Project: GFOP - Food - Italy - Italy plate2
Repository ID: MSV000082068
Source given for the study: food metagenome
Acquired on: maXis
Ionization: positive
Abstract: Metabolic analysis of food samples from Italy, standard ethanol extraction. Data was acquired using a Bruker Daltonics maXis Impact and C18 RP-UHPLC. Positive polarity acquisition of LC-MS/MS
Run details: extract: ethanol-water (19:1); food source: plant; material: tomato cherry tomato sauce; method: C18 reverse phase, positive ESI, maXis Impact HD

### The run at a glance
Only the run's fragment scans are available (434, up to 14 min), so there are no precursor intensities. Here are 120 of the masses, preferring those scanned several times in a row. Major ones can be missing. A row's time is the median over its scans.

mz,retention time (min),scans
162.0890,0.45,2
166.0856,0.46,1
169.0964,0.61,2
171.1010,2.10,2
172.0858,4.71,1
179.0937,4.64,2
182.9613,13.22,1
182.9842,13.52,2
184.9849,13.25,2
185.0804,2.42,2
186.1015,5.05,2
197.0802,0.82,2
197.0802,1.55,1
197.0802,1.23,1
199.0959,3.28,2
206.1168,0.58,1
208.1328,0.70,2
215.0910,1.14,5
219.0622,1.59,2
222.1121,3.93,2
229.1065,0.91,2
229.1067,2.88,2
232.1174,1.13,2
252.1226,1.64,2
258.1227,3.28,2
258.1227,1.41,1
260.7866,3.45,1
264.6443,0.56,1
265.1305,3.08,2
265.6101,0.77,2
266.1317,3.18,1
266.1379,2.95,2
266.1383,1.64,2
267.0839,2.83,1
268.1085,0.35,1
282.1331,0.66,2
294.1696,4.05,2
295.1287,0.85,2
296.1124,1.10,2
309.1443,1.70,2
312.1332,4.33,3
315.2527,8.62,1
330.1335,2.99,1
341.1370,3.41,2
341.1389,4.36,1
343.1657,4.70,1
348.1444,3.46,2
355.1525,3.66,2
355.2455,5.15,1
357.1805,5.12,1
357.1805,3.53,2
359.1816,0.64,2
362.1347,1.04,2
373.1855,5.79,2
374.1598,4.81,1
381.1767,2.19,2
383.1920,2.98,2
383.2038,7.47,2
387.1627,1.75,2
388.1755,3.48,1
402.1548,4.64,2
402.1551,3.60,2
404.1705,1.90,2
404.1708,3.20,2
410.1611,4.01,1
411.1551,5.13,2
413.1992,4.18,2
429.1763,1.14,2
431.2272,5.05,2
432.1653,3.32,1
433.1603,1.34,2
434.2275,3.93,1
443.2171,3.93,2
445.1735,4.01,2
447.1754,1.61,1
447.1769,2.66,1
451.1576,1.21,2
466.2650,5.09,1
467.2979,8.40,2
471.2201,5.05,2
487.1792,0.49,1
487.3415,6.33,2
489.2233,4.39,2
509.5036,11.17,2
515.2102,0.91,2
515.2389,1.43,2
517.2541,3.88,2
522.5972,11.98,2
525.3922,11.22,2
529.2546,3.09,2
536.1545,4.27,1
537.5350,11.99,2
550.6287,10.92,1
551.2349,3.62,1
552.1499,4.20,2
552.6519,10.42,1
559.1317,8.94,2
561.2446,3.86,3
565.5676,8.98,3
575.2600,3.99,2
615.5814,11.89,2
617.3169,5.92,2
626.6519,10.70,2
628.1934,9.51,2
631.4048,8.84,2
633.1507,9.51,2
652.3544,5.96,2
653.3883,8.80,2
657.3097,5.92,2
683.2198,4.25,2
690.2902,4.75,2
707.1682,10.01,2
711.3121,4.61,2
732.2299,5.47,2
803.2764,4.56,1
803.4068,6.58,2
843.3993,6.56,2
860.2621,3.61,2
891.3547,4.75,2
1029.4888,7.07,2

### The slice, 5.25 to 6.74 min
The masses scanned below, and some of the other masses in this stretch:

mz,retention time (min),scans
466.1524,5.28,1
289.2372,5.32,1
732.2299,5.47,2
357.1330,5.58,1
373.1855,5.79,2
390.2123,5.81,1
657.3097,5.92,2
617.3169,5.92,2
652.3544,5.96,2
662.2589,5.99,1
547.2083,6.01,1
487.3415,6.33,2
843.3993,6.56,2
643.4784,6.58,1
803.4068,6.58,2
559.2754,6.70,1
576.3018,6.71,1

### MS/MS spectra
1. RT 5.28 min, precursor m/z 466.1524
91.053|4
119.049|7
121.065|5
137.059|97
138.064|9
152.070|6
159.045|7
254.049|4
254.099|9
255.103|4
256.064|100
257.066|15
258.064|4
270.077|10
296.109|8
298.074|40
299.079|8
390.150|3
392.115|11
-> Fragments with one fitting formula: 152.070 C8H10NO2+.

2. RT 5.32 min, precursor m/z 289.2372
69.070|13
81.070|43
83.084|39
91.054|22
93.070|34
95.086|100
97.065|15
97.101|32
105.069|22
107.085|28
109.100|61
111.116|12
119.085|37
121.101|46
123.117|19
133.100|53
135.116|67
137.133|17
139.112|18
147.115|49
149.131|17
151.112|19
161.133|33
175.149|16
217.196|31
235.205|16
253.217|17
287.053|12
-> Assigned ions: 135.116 C10H15+, 109.100 C8H13+, 95.086 C7H11+. Likely formula C16H32O4 ([M+H]+, ion C16H33O4+).
Chance of each structure for C16H32O4 [M+H]+:
  9,16-dihydroxy-palmitic acid, O=C(O)CCCCCCCC(O)CCCCCCCO (0.06)
  10,16-dihydroxyhexadecanoic acid, O=C(O)CCCCCCCCC(O)CCCCCCO (0.05)
  8,16-dihydroxyhexadecanoic acid, O=C(O)CCCCCCC(O)CCCCCCCCO (0.04)
  none of these (0.85)

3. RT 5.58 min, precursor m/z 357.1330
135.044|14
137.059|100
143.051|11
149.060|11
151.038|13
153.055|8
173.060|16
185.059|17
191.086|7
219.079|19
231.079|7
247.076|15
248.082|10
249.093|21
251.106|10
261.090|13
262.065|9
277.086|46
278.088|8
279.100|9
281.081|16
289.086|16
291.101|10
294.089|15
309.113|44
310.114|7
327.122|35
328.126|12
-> Assigned ions: 327.122 C19H19O5+, 309.113 C19H17O4+, 277.086 C18H13O3+. Likely formula C20H20O6 ([M+H]+, ion C20H21O6+).
Chance of each structure:
  Pluviatilol, COc1cc(C2OCC3C(c4ccc5c(c4)OCO5)OCC23)ccc1O as [M+H]+ (0.24)
  COc1cc(C2OCC(C(O)c3ccc4c(c3)OCO4)C2CO)ccc1O as [M+H-H2O]+ (0.06)
  none of these (0.70)

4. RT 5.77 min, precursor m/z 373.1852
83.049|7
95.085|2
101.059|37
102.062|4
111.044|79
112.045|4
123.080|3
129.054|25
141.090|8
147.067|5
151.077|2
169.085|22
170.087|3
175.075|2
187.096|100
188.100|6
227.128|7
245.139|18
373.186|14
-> Ion formula C18H29O8+; adduct and structure open.

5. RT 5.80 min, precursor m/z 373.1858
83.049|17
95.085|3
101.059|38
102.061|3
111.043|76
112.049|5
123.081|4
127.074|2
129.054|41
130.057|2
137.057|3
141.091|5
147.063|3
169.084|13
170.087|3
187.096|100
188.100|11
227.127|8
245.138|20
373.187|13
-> Fragment formulas: 187.096 C9H15O4+, 129.054 C6H9O3+, 111.043 C6H7O2+, 101.059 C5H9O2+. Ion formula C18H29O8+; adduct and structure open.

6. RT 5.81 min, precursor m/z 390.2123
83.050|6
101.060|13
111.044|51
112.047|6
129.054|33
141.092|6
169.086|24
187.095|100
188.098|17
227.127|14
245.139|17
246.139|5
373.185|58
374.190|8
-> Assigned product ions: 373.185 C18H29O8+, 245.139 C12H21O5+, 187.095 C9H15O4+, 169.086 C9H13O3+, 129.054 C6H9O3+, 111.044 C6H7O2+. Ion formula C18H32NO8+; adduct and structure open.

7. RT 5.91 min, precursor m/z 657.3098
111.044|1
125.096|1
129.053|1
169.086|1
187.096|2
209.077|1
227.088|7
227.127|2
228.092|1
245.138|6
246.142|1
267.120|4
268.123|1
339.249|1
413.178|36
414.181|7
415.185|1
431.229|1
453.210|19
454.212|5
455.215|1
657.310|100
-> Fragment formulas: 245.138 C12H21O5+, 227.127 C12H19O4+, 227.088 C9H16NaO5+, 187.096 C9H15O4+. Best ion formula, uncertain: C30H50NaO14+.

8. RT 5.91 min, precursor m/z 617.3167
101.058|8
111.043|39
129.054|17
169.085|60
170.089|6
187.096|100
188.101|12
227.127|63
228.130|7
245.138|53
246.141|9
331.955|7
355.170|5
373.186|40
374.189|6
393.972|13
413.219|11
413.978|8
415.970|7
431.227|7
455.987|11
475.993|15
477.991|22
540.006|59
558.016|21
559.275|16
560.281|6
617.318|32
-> Assigned product ions: 373.186 C18H29O8+, 245.138 C12H21O5+, 227.127 C12H19O4+, 187.096 C9H15O4+, 169.085 C9H13O3+, 111.043 C6H7O2+. Ion formula C30H49O13+; adduct and structure open.

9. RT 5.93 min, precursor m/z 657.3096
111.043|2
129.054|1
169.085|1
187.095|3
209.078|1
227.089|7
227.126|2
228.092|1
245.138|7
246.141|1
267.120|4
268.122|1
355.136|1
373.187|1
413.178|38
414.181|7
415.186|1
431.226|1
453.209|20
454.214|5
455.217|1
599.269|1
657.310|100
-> Fragment formulas: 245.138 C12H21O5+, 227.089 C9H16NaO5+, 187.095 C9H15O4+, 111.043 C6H7O2+. Best ion formula, uncertain: C30H50NaO14+.

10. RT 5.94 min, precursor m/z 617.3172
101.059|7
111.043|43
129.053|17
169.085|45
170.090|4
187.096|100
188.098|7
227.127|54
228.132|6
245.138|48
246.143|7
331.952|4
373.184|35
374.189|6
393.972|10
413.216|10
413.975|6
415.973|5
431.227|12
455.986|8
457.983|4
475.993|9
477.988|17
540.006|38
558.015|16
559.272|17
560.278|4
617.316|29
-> Fragments: 245.138 C12H21O5+, 227.127 C12H19O4+, 187.096 C9H15O4+, 169.085 C9H13O3+. Ion formula C30H49O13+; adduct and structure open.

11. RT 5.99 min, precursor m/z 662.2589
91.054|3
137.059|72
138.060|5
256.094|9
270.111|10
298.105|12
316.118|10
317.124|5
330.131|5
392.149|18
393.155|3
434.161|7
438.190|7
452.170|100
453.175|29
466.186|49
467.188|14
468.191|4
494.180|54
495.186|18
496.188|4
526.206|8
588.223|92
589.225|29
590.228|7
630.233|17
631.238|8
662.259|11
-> Ranked ion formulas (unconfirmed): C36H40NO11+ 0.10.

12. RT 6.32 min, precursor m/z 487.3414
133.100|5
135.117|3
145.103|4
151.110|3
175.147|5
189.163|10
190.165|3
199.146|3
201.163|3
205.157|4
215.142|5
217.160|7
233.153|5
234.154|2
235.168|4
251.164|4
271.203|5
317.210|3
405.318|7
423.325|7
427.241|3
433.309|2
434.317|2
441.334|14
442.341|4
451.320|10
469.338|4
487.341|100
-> Peaks explained: 441.334 C29H45O3+, 189.163 C14H21+. Likely formula C30H46O5 ([M+H]+, ion C30H47O5+).

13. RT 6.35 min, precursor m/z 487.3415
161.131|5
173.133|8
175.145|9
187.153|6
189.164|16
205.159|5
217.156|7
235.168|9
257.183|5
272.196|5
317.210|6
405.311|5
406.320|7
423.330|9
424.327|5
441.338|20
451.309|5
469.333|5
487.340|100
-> Peaks explained: 235.168 C15H23O2+, 189.164 C14H21+, 173.133 C13H17+. Ion formula C30H47O5+; adduct and structure open.

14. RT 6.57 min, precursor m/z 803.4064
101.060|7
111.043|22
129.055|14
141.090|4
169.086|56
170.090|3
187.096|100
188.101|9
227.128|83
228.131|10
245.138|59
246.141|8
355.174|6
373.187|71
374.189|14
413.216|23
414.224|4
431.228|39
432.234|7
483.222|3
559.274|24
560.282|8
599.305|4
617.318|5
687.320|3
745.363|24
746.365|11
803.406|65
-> Fragments with one fitting formula: 129.055 C6H9O3+, 101.060 C5H9O2+.

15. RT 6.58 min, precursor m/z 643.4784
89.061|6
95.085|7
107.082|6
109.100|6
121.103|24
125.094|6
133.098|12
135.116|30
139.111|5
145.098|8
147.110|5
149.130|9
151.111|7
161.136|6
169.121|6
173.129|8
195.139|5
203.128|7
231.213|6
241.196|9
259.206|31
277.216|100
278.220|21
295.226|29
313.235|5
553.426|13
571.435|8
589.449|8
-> Fragments: 277.216 C18H29O2+, 135.116 C10H15+. Best ion formula, uncertain: C36H67O9+.

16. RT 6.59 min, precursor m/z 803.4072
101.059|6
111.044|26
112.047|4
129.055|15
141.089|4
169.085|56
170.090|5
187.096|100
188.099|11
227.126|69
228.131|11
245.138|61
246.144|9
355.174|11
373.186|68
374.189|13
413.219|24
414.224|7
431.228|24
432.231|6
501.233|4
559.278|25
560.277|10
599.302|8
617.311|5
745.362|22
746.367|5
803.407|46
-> Fragments with one fitting formula: 129.055 C6H9O3+, 111.044 C6H7O2+.

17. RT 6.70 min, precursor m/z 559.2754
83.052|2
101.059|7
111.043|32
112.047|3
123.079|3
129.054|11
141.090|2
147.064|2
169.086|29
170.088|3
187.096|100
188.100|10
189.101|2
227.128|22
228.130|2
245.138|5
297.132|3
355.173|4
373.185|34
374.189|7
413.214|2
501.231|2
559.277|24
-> Ion formula C27H43O12+; adduct and structure open. This ion alone may not settle the call.

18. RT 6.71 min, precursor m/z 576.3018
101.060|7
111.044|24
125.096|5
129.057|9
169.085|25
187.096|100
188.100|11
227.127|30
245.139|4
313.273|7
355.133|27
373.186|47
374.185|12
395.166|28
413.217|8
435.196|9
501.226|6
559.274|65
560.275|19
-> Fragments: 559.274 C27H43O12+, 373.186 C18H29O8+, 187.096 C9H15O4+. Likely formula C27H42O12 ([M+NH4]+, ion C27H46NO12+).

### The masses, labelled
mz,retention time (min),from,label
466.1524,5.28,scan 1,unassigned
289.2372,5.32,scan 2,probably C16H32O4 [M+H]+
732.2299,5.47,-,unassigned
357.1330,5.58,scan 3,probably C20H20O6 [M+H]+
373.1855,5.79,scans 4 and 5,C18H29O8+
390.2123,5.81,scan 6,C18H32NO8+
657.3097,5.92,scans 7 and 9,tentatively C30H50NaO14+
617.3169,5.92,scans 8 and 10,C30H49O13+
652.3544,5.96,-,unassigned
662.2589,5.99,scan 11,unassigned
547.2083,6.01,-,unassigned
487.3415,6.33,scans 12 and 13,probably C30H46O5 [M+H]+
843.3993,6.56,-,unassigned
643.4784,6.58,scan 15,tentatively C36H67O9+
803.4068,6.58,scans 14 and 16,unassigned
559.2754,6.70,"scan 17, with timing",probably [M+H]+ of the molecule that gives 576.3018 (C27H42O12)
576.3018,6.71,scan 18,probably C27H42O12 [M+NH4]+

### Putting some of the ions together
- At 6.71 min, 2 masses probably come from one molecule, C27H42O12: 576.3018 [M+NH4]+ and 559.2754 [M+H]+.